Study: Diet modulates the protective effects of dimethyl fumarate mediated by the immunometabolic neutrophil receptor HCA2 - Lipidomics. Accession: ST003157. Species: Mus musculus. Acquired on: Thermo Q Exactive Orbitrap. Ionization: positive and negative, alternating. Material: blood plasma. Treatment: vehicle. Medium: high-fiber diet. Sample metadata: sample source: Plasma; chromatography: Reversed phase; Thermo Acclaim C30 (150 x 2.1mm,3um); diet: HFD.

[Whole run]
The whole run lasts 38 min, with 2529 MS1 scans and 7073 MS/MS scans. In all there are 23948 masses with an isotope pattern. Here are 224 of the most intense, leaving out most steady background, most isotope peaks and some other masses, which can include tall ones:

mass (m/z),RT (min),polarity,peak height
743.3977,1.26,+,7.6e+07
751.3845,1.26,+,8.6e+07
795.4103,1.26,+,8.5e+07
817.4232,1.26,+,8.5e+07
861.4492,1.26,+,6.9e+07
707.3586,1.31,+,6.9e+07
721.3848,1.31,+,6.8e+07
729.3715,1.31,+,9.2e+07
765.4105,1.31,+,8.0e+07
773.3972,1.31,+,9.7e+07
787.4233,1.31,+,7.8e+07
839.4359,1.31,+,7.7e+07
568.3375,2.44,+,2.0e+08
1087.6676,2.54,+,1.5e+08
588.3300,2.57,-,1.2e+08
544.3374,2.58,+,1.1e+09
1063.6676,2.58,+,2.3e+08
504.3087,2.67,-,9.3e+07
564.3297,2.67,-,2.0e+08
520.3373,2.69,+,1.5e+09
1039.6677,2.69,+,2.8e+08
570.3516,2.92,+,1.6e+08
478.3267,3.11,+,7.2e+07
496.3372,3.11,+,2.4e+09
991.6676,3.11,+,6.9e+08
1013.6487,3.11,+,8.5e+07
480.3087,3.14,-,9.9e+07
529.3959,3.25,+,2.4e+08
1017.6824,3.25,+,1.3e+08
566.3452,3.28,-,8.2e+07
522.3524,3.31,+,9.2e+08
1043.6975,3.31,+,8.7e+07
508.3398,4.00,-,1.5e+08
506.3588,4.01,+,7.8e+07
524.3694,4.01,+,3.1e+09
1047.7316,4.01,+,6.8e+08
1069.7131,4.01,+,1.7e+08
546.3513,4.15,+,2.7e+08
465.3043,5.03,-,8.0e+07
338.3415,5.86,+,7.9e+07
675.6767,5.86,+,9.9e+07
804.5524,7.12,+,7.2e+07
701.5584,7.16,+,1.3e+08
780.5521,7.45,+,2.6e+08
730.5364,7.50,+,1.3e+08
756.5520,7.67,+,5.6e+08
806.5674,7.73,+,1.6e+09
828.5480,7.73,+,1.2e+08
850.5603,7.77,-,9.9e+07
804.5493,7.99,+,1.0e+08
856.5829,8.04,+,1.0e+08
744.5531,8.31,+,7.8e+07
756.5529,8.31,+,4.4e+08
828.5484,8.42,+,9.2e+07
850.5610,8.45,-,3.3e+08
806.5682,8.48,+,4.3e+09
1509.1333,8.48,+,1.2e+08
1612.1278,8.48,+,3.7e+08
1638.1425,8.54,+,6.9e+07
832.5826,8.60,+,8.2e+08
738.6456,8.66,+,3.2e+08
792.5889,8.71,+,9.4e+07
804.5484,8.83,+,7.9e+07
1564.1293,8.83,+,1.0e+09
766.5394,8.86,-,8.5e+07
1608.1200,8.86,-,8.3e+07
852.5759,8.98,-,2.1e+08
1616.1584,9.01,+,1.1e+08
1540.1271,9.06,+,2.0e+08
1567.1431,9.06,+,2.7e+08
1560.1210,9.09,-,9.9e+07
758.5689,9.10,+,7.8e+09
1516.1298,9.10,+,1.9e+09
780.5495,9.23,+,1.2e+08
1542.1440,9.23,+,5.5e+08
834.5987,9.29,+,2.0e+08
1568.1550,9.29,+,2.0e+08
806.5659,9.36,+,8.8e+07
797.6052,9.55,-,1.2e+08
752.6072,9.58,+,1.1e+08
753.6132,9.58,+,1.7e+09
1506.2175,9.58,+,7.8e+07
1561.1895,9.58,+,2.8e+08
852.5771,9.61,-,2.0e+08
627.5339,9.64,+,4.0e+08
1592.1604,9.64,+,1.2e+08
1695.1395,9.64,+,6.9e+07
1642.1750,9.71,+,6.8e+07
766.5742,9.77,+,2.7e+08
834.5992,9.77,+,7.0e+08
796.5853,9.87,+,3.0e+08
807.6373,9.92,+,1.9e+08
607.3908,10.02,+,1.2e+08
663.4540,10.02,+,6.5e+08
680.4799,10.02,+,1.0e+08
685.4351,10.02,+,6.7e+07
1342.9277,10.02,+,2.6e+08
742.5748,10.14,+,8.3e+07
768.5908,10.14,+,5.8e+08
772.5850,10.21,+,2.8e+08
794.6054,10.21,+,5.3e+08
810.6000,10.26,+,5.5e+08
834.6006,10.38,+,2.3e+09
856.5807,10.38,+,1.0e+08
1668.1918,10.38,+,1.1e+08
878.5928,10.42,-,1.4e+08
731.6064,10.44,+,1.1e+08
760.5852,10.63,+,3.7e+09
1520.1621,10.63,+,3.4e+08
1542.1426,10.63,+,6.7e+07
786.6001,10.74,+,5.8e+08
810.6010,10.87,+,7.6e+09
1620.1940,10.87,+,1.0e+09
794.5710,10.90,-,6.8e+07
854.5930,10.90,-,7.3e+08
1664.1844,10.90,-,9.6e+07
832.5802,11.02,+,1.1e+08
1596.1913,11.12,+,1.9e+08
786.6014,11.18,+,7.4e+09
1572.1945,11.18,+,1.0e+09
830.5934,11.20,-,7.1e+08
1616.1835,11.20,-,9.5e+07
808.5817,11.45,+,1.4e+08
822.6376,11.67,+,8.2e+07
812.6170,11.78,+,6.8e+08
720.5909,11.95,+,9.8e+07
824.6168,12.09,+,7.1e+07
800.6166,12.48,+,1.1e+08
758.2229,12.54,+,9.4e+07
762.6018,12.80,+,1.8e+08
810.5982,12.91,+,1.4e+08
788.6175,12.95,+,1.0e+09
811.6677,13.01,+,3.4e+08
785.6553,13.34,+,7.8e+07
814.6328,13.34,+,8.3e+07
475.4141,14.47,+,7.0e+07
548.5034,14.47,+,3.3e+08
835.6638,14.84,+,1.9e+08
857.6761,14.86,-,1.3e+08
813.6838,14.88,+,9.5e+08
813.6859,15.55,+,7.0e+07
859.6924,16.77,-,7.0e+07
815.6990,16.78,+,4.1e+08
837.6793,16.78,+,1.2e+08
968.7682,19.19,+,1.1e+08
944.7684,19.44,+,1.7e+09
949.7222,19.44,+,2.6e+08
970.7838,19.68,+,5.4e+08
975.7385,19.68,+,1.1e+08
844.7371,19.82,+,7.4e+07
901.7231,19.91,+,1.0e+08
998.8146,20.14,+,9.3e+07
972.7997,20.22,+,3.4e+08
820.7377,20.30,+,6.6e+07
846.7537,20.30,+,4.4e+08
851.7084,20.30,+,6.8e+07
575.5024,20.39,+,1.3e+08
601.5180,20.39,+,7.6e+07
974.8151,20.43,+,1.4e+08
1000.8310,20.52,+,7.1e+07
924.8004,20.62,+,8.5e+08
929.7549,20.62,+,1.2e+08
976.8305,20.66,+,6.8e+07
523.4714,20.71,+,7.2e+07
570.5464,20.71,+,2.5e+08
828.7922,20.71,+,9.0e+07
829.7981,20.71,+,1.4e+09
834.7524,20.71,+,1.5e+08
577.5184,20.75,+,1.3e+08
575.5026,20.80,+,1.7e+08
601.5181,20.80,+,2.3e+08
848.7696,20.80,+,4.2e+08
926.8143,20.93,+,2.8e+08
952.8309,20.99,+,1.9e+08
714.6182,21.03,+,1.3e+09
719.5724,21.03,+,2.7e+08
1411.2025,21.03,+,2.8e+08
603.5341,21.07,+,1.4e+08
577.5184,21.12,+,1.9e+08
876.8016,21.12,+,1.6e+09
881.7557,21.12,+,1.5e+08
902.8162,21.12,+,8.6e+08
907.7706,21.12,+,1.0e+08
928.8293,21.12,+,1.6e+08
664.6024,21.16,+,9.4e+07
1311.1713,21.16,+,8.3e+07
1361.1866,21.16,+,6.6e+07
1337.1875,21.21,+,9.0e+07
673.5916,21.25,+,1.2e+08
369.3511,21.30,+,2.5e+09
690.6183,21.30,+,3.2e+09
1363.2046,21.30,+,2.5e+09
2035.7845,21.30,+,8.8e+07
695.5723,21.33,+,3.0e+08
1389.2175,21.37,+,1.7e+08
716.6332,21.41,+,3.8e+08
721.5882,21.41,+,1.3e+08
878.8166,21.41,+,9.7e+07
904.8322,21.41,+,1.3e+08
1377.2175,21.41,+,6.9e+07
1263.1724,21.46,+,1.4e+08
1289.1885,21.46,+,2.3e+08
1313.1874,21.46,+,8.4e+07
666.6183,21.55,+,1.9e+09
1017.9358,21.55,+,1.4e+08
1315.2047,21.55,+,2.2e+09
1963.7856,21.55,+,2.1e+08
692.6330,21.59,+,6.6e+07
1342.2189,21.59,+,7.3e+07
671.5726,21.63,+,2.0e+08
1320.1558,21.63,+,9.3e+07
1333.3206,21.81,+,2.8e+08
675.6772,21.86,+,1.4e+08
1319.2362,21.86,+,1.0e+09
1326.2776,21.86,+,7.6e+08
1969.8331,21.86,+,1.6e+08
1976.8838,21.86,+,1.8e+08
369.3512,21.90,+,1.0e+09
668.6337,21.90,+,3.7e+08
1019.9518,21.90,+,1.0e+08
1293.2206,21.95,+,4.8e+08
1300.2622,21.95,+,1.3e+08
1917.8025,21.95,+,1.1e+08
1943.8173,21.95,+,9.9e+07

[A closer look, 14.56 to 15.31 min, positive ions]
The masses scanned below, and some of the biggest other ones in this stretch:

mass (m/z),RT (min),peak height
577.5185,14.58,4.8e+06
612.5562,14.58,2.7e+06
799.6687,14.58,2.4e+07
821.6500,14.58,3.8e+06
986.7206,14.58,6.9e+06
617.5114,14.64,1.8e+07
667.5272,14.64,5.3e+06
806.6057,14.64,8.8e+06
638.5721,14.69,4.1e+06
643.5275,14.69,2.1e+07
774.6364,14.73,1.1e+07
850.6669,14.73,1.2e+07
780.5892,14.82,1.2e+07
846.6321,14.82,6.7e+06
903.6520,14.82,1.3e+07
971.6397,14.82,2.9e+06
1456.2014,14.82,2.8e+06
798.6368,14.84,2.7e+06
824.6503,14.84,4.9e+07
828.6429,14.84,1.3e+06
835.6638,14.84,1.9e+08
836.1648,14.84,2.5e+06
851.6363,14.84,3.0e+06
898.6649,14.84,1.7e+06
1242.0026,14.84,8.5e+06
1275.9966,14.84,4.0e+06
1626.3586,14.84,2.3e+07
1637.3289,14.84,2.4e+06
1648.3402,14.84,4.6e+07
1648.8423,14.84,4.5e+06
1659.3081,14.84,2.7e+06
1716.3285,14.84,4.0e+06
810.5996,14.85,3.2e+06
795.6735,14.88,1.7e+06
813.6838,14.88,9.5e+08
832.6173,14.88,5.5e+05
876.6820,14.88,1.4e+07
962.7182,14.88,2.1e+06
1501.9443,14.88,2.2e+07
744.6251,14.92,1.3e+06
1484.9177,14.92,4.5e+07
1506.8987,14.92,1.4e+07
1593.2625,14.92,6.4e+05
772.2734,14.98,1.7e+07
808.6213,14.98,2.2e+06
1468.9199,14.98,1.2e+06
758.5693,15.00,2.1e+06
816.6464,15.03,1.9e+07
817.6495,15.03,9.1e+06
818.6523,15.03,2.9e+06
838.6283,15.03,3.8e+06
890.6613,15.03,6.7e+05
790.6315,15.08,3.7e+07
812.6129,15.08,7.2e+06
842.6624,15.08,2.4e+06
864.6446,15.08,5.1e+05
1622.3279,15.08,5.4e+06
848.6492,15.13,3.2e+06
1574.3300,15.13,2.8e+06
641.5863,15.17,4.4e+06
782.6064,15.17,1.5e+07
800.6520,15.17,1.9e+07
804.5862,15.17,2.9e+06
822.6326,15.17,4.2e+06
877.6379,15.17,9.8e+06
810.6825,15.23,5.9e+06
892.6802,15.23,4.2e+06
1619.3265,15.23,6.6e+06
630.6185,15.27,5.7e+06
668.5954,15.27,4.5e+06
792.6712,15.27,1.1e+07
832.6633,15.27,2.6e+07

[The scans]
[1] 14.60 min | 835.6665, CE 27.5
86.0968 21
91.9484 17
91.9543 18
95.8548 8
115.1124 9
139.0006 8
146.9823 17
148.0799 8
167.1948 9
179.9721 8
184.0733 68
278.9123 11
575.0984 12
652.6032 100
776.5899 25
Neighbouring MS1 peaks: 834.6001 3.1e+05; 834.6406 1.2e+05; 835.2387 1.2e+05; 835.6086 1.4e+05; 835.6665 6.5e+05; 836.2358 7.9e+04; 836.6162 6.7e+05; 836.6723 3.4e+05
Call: Likely formula C47H93N2O6P ([M+Na]+, ion C47H93N2NaO6P+). Confidence 0.94. Class: Sphingolipids.
Assigned peaks:
86.0968 C5H12N+
115.1124 C7H15O+
146.9823 C2H5NaO4P+
776.5899 C44H84NNaO6P+

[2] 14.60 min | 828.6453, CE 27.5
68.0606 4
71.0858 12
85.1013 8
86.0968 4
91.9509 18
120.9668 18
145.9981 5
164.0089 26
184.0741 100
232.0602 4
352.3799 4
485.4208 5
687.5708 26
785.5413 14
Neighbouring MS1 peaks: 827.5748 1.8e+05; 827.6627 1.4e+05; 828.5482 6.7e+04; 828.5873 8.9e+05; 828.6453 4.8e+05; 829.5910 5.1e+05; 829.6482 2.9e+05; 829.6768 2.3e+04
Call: Likely formula C47H90NO8P ([M+H]+, ion C47H91NO8P+). Confidence 0.93. Class: Glycerophospholipids.
Assigned peaks:
71.0858 C5H11+
85.1013 C6H13+
86.0968 C5H12N+
184.0741 C5H15NO4P+
485.4208 C29H57O5+
687.5708 C40H80O6P+

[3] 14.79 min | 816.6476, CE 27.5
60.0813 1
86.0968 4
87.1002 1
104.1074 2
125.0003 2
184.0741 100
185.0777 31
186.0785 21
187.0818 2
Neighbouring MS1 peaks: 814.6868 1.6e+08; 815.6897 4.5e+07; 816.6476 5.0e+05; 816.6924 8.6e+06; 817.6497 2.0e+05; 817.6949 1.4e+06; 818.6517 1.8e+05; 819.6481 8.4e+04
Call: Likely formula C46H90NO8P ([M+H]+, ion C46H91NO8P+). Confidence 0.99. Class: Glycerophospholipids.
Assigned peaks:
86.0968 C5H12N+
184.0741 C5H15NO4P+

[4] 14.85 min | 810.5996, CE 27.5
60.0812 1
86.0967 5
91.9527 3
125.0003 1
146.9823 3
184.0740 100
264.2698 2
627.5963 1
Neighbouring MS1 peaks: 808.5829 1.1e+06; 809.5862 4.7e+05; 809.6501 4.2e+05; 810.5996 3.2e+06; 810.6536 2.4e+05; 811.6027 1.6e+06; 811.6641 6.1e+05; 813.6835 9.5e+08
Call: Likely formula C46H84NO8P ([M+H]+, ion C46H85NO8P+). Confidence 0.95. Class: Glycerophospholipids.
Assigned peaks:
86.0967 C5H12N+
184.0740 C5H15NO4P+

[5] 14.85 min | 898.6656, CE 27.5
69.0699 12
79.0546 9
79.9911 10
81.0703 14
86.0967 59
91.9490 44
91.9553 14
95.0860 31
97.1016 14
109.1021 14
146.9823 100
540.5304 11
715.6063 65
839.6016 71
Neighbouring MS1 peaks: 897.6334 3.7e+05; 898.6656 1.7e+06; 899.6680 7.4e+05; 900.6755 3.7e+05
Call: Likely formula C52H94NO7P ([M+Na]+, ion C52H94NNaO7P+). Confidence 0.86. Class: Glycerophospholipids.
Assigned peaks:
69.0699 C5H9+
79.0546 C6H7+
81.0703 C6H9+
86.0967 C5H12N+
95.0860 C7H11+
97.1016 C7H13+
109.1021 C8H13+
146.9823 C2H5NaO4P+
839.6016 C49H85NaO7P+

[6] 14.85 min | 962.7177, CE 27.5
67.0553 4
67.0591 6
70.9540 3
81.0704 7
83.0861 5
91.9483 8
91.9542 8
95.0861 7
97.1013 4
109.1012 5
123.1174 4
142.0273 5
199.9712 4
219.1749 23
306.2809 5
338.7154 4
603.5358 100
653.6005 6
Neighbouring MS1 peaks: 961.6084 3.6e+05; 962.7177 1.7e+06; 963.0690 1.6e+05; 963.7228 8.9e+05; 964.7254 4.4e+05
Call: Small ions: 95.0861 C7H11+, 81.0704 C6H9+.

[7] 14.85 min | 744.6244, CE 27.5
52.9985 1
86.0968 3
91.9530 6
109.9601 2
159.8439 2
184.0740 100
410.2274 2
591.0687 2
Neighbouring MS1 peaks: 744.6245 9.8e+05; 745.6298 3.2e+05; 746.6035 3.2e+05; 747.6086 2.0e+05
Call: A weak lead: PC O-35:0, C43H88NO7P, [M+H-H2O]+. Confidence 0.55.
Assigned peaks:
184.0740 C5H15NO4P+

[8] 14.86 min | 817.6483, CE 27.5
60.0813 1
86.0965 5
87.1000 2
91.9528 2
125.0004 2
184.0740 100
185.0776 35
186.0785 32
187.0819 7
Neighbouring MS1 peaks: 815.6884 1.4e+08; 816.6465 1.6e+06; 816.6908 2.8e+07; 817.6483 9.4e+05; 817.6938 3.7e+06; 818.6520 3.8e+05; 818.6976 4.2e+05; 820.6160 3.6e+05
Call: Lipid PC 38:1 (C46H90NO8P, [M+H]+); chains and positions are not fixed. What was isolated is the M+1 isotope of that ion. Confidence 0.93. The spectrum may be mixed.

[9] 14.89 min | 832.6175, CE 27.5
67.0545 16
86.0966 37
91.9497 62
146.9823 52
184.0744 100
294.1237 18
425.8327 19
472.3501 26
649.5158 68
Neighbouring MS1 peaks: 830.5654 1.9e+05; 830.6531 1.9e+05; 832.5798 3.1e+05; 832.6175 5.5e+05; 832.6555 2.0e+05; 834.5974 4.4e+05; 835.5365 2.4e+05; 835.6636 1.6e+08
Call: Small ions: 86.0966 C5H12N+, 67.0545 C5H7+.

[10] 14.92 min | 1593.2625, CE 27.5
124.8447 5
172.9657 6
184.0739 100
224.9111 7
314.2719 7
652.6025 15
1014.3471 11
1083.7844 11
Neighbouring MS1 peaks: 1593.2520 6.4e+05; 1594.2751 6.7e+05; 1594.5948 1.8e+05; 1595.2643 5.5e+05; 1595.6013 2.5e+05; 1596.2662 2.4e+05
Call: A weak lead: PC 36:1, C44H86NO8P, [2M+NH4]+. Another ion of the same compound would help confirm this. Confidence 0.65.
Assigned peaks:
184.0739 C5H15NO4P+

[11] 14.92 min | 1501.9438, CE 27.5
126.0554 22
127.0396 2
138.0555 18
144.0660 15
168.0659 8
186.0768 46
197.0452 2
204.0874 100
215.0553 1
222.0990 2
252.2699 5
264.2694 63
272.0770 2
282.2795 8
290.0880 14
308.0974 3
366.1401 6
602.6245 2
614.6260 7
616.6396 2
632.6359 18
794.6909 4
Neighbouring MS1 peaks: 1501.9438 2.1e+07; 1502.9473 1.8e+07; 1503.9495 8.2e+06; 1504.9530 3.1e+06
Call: Likely formula C73H133N3O27 ([M+NH4]+, ion C73H137N4O27+). Another ion of the same compound would help confirm this. Confidence 0.72.
Assigned peaks:
126.0554 C6H8NO2+
138.0555 C7H8NO2+
144.0660 C6H10NO3+
168.0659 C8H10NO3+
186.0768 C8H12NO4+
204.0874 C8H14NO5+
252.2699 C17H34N+
264.2694 C18H34N+
282.2795 C18H36NO+
290.0880 C11H16NO8+
366.1401 C14H24NO10+

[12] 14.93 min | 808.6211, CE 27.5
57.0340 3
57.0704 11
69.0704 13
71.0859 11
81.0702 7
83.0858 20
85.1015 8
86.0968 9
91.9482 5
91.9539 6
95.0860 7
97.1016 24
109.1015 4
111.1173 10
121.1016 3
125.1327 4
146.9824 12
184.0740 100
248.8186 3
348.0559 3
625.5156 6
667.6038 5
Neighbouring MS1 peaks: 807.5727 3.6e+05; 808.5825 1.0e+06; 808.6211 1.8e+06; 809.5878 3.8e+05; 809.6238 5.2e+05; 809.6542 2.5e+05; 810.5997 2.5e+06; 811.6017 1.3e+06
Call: Tentative composition C47H87NO7P+.
Assigned peaks:
57.0704 C4H9+
69.0704 C5H9+
71.0859 C5H11+
81.0702 C6H9+
83.0858 C6H11+
85.1015 C6H13+
86.0968 C5H12N+
95.0860 C7H11+
97.1016 C7H13+
109.1015 C8H13+
111.1173 C8H15+
184.0740 C5H15NO4P+
667.6038 C45H79O3+

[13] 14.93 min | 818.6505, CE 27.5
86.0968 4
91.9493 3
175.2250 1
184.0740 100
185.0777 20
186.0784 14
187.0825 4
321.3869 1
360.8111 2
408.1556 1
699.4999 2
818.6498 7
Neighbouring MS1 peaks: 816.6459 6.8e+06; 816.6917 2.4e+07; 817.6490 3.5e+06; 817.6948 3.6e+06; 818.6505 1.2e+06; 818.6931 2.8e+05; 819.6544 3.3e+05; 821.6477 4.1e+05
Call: Probably PC 38:1, C46H90NO8P, as [M+H]+. What was isolated is the M+2 isotope of that ion. Confidence 0.86.

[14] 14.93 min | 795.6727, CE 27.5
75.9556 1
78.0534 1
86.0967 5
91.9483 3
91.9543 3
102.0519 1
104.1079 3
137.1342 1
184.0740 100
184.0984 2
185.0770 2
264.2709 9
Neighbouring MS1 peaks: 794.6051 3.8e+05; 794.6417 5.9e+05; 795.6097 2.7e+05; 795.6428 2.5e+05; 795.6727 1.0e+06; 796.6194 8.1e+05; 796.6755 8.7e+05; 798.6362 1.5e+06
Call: Tentative composition C47H92N2O5P+. Another ion of the same compound would help confirm this. Confidence 0.80.
Assigned peaks:
86.0967 C5H12N+
184.0740 C5H15NO4P+
264.2709 C18H34N+

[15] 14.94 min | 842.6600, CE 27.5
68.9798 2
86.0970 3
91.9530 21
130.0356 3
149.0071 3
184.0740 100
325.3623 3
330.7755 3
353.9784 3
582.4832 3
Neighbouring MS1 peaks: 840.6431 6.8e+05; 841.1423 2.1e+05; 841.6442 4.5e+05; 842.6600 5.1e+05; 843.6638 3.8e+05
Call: phosphatidylcholine; PC 40:2; C48H92NO8P; [M+H]+.
Assigned peaks:
184.0740 C5H15NO4P+

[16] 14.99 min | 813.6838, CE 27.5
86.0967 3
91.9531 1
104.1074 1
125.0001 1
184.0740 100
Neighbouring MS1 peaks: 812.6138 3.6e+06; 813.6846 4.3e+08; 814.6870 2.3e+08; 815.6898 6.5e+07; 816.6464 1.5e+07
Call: This mass peaks at the same time as that of scan 1, and the two masses fit one molecule, C47H93N2O6P, as [M+Na]+ there and [M+H]+ here. Level 3: SM 42:2;O2 | C47H93N2O6P | [M+H]+.
Assigned peaks:
184.0740 C5H15NO4P+

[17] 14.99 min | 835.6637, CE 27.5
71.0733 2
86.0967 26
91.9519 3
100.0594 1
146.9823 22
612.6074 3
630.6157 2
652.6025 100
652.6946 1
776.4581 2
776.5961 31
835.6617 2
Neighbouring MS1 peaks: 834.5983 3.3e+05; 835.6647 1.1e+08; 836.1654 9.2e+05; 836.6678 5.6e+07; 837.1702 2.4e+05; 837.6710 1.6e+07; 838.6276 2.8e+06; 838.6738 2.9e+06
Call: Elutes with scan 16, and the two masses fit one molecule, C47H93N2O6P, as [M+H]+ there and [M+Na]+ here. Lipid SM 42:2;O2 (C47H93N2O6P, [M+Na]+); chains and positions are not fixed. Confidence 0.96.
Assigned peaks:
86.0967 C5H12N+
146.9823 C2H5NaO4P+
776.5961 C44H84NNaO6P+
835.6617 C47H93N2NaO6P+ precursor

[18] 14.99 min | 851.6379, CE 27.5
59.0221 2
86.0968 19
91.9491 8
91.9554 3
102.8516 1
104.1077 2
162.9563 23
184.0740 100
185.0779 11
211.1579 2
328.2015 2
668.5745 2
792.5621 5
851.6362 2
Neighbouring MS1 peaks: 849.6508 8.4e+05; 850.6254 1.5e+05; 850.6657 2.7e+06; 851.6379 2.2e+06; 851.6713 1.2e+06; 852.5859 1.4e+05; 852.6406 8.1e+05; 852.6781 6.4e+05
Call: This mass peaks at the same time as that of scan 1, and together they fit one molecule, C47H93N2O6P, as [M+Na]+ there and [M+K]+ here. Lipid SM 42:2;O2 (C47H93N2O6P, [M+K]+); chains and positions are not fixed. Another ion of the same compound would help confirm this. Confidence 0.93.
Assigned peaks:
86.0968 C5H12N+
162.9563 C2H5KO4P+
851.6362 C47H93KN2O6P+ precursor

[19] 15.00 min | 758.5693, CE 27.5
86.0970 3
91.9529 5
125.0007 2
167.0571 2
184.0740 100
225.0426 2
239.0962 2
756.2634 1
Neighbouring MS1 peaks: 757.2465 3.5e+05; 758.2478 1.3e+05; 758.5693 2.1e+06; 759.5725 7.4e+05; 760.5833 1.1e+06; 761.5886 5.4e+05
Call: PC 34:2, C42H80NO8P, [M+H]+; phosphatidylcholine by its class-specific fragments.
Assigned peaks:
184.0740 C5H15NO4P+

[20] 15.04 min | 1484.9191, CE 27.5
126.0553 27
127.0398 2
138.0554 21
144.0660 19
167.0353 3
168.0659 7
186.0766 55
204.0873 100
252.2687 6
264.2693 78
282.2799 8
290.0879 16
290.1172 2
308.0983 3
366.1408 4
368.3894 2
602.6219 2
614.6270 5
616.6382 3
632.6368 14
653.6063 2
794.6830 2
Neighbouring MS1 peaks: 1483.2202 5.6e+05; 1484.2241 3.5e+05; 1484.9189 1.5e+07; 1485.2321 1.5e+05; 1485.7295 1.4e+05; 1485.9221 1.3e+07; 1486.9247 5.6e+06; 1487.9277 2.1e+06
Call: Appears at about the same time as scan 11, and the two masses fit one molecule, C73H133N3O27, as [M+NH4]+ there and [M+H]+ here. Tentatively CCCCCCCCCCCCCC=CC(O)C(COC1OC(CO)C(OC2OC(CO)C(OC3OC(CO)C(O)C(O)C3NC(C)=O)C(OC3(C(=O)O)CC(O)C(NC(=O)CO)C(C(O)C(O)CO)O3)C2O)C(O)C1O)NC(=O)CCCCCCCCCCCCCCCCCCCCCCC or a related isomer (C73H133N3O27, [M+H]+). Confidence 0.56. Class: Sphingolipids.
Assigned peaks:
126.0553 C6H8NO2+
138.0554 C7H8NO2+
144.0660 C6H10NO3+
168.0659 C8H10NO3+
186.0766 C8H12NO4+
204.0873 C8H14NO5+
252.2687 C17H34N+
264.2693 C18H34N+
282.2799 C18H36NO+
290.0879 C11H16NO8+

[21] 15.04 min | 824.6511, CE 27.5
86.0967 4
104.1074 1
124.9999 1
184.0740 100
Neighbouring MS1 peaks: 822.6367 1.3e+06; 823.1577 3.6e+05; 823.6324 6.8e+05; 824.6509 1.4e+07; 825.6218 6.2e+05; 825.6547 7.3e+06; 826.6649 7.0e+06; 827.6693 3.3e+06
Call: Lipid PC O-40:4 (C48H90NO7P, [M+H]+); chains and positions are not fixed. Confidence 0.93.
Assigned peaks:
184.0740 C5H15NO4P+

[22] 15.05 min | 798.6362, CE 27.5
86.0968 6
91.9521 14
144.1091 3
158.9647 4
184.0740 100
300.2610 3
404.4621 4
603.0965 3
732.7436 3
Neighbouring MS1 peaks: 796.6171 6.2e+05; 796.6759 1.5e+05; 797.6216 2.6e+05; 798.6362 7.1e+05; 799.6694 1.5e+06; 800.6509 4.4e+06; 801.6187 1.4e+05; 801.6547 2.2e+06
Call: Level 3: PC O-38:3 | C46H88NO7P | [M+H]+.
Assigned peaks:
86.0968 C5H12N+
184.0740 C5H15NO4P+

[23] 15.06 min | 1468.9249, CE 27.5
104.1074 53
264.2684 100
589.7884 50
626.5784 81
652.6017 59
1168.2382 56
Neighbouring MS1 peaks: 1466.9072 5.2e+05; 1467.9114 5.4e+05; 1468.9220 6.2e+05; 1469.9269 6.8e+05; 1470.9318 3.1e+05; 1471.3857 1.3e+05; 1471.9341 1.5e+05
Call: Tentative composition C73H132N3O26+. What was isolated is the M+2 isotope of that ion.

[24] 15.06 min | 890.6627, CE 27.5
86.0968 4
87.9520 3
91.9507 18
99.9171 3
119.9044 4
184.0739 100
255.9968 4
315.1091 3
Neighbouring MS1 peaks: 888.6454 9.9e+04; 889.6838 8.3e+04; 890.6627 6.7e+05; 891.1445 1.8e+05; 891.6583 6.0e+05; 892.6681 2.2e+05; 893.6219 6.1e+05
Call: phosphatidylcholine; PC 44:6; C52H92NO8P; [M+H]+.
Assigned peaks:
86.0968 C5H12N+
184.0739 C5H15NO4P+

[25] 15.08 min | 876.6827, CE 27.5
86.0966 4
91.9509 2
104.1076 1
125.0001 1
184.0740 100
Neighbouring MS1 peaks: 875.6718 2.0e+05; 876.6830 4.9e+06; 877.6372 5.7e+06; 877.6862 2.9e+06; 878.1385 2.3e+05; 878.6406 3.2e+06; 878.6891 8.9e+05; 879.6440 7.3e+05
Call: This mass peaks at the same time as that of scan 5, and the two masses fit one molecule, C52H94NO7P, as [M+Na]+ there and [M+H]+ here. Level 3: PC O-44:6 | C52H94NO7P | [M+H]+.
Assigned peaks:
86.0966 C5H12N+
184.0740 C5H15NO4P+

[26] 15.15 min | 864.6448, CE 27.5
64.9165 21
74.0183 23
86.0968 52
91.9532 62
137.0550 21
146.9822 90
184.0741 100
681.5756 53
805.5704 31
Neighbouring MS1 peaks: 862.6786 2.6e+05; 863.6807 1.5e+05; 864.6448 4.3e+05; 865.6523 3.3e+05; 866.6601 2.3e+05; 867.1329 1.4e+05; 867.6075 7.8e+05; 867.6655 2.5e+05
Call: This mass peaks at the same time as that of scan 15, and together they fit one molecule, C48H92NO8P, as [M+H]+ there and [M+Na]+ here. So this ion is probably C48H92NNaO8P+.
Assigned peaks:
86.0968 C5H12N+
146.9822 C2H5NaO4P+
805.5704 C45H83NaO8P+

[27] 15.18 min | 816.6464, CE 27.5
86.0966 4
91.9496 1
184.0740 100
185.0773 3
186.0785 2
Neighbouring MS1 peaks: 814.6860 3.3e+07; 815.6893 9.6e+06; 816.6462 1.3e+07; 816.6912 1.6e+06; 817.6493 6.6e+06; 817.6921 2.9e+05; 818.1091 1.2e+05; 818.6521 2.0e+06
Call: Level 3: PC 38:1 | C46H90NO8P | [M+H]+. Only the total of carbons and double bonds is known.
Assigned peaks:
184.0740 C5H15NO4P+

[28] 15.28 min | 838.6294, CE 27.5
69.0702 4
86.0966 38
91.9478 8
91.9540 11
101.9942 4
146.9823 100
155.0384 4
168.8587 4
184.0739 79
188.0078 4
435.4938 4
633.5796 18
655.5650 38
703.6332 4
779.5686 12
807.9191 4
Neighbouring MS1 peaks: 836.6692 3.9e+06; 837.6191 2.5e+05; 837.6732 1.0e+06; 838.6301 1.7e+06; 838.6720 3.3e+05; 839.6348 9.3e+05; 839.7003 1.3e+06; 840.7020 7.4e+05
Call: Elutes with scan 27, and together they fit one molecule, C46H90NO8P, as [M+H]+ there and [M+Na]+ here. Lipid PC 38:1 (C46H90NO8P, [M+Na]+); chains and positions are not fixed. Another ion of the same compound would help confirm this. Confidence 0.91.
Assigned peaks:
69.0702 C5H9+
86.0966 C5H12N+
146.9823 C2H5NaO4P+
435.4938 C31H63+

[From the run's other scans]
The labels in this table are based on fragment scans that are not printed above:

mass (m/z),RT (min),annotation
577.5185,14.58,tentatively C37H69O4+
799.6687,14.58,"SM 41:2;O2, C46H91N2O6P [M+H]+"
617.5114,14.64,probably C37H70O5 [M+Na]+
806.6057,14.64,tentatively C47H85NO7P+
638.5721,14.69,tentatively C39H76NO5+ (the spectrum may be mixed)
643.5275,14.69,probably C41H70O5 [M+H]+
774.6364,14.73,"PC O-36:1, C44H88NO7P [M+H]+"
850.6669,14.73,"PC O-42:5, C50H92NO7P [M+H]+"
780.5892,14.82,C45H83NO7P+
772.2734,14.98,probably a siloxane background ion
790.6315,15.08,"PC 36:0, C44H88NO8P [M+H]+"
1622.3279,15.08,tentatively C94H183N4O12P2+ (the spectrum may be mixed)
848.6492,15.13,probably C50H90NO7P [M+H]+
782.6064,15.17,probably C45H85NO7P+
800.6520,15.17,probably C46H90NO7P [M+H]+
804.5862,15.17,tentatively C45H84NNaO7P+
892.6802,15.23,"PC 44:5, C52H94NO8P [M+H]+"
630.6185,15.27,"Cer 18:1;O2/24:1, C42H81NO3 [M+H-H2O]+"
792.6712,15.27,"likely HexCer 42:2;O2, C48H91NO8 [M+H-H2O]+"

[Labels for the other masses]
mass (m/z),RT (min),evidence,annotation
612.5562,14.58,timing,probably [M+NH4]+ of the molecule that gives 617.5114 (C37H70O5)
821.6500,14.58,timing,probably [M+Na]+ of the molecule that gives 799.6687 (SM 41:2;O2)
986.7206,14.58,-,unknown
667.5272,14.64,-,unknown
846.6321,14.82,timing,probably [M+Na]+ of the molecule that gives 824.6503 (PC O-40:4)
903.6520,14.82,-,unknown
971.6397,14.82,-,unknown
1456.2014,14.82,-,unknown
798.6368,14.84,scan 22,"PC O-38:3, C46H88NO7P [M+H]+"
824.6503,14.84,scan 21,"PC O-40:4, C48H90NO7P [M+H]+"
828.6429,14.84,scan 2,probably C47H90NO8P [M+H]+
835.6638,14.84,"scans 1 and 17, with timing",probably [M+Na]+ of the molecule that gives 813.6838 (SM 42:2;O2)
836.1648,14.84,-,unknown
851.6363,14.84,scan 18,"likely SM 42:2;O2, C47H93N2O6P [M+K]+"
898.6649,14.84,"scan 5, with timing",probably [M+Na]+ of the molecule that gives 876.6820 (PC O-44:6)
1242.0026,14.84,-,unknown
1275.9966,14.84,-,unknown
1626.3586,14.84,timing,probably [2M+H]+ of the molecule that gives 813.6838 (SM 42:2;O2)
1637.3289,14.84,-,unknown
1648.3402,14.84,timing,probably [2M+Na]+ of the molecule that gives 813.6838 (SM 42:2;O2)
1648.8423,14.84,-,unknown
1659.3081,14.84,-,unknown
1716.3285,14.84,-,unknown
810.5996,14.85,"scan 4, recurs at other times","probably C46H84NO8P [M+H]+ (perhaps background, or a peak's tail)"
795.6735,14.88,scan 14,tentatively C47H92N2O5P+
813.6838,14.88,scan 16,"SM 42:2;O2, C47H93N2O6P [M+H]+"
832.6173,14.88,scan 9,unknown
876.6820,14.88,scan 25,"PC O-44:6, C52H94NO7P [M+H]+"
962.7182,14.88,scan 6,unknown
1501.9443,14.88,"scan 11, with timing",probably [M+NH4]+ of the molecule that gives 1484.9177 (C73H133N3O27)
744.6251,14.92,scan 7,"tentatively PC O-35:0, C43H88NO7P [M+H-H2O]+"
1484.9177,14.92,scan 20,"tentatively CCCCCCCCCCCCCC=CC(O)C(COC1OC(CO)C(OC2OC(CO)C(OC3OC(CO)C(O)C(O)C3NC(C)=O)C(OC3(C(=O)O)CC(O)C(NC(=O)CO)C(C(O)C(O)CO)O3)C2O)C(O)C1O)NC(=O)CCCCCCCCCCCCCCCCCCCCCCC or an isomer, C73H133N3O27 [M+H]+"
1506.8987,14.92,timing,probably [M+Na]+ of the molecule that gives 1484.9177 (C73H133N3O27)
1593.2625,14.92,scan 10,"tentatively PC 36:1, C44H86NO8P [2M+NH4]+"
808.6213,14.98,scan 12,tentatively C47H87NO7P+
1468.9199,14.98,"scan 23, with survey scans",probably an isotope peak of 1466.9059
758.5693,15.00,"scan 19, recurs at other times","PC 34:2, C42H80NO8P [M+H]+ (perhaps background, or a peak's tail)"
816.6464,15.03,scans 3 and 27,"PC 38:1, C46H90NO8P [M+H]+"
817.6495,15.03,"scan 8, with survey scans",probably an isotope peak of 816.6464
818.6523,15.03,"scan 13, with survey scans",probably an isotope peak of 816.6464
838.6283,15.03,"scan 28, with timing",probably [M+Na]+ of the molecule that gives 816.6464 (PC 38:1)
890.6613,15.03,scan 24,"PC 44:6, C52H92NO8P [M+H]+"
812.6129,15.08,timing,probably [M+Na]+ of the molecule that gives 790.6315 (PC 36:0)
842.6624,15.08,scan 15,"PC 40:2, C48H92NO8P [M+H]+"
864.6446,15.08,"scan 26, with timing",probably [M+Na]+ of the molecule that gives 842.6624 (PC 40:2)
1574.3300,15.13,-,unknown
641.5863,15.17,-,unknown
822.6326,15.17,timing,probably [M+Na]+ of the molecule that gives 800.6520 (C46H90NO7P)
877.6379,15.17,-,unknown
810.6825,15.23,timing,probably [M+H]+ of the molecule that gives 792.6712 (likely HexCer 42:2;O2)
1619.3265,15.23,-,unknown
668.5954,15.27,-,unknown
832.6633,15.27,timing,probably [M+Na]+ of the molecule that gives 792.6712 (likely HexCer 42:2;O2)

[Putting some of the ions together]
- At 14.58 min, 2 masses probably come from one molecule, SM 41:2;O2 (C46H91N2O6P): 799.6687 [M+H]+ and 821.6500 [M+Na]+.
- At 14.64 min, 2 masses probably come from one molecule, C37H70O5: 617.5114 [M+Na]+ and 612.5562 [M+NH4]+.
- At 14.84 min, 2 masses probably come from one molecule, PC O-40:4 (C48H90NO7P): 824.6503 [M+H]+ and 846.6321 [M+Na]+.
- At 14.88 min, 4 masses probably come from one molecule, SM 42:2;O2 (C47H93N2O6P): 813.6838 [M+H]+, 835.6638 [M+Na]+, 1626.3586 [2M+H]+ and 1648.3402 [2M+Na]+.
- At 14.88 min, 2 masses probably come from one molecule, PC O-44:6 (C52H94NO7P): 876.6820 [M+H]+ and 898.6649 [M+Na]+.
- At 14.92 min, 3 masses probably come from one molecule, tentatively CCCCCCCCCCCCCC=CC(O)C(COC1OC(CO)C(OC2OC(CO)C(OC3OC(CO)C(O)C(O)C3NC(C)=O)C(OC3(C(=O)O)CC(O)C(NC(=O)CO)C(C(O)C(O)CO)O3)C2O)C(O)C1O)NC(=O)CCCCCCCCCCCCCCCCCCCCCCC or an isomer (C73H133N3O27): 1484.9177 [M+H]+, 1506.8987 [M+Na]+ and 1501.9443 [M+NH4]+.
- At 15.03 min, 2 masses probably come from one molecule, PC 38:1 (C46H90NO8P): 816.6464 [M+H]+ and 838.6283 [M+Na]+.
- At 15.08 min, 2 masses probably come from one molecule, PC 40:2 (C48H92NO8P): 842.6624 [M+H]+ and 864.6446 [M+Na]+.
- At 15.08 min, 2 masses probably come from one molecule, PC 36:0 (C44H88NO8P): 790.6315 [M+H]+ and 812.6129 [M+Na]+.
- At 15.17 min, 2 masses probably come from one molecule, C46H90NO7P: 800.6520 [M+H]+ and 822.6326 [M+Na]+.
- At 15.27 min, 3 masses probably come from one molecule, likely HexCer 42:2;O2 (C48H91NO8): 792.6712 [M+H-H2O]+, 810.6825 [M+H]+ and 832.6633 [M+Na]+.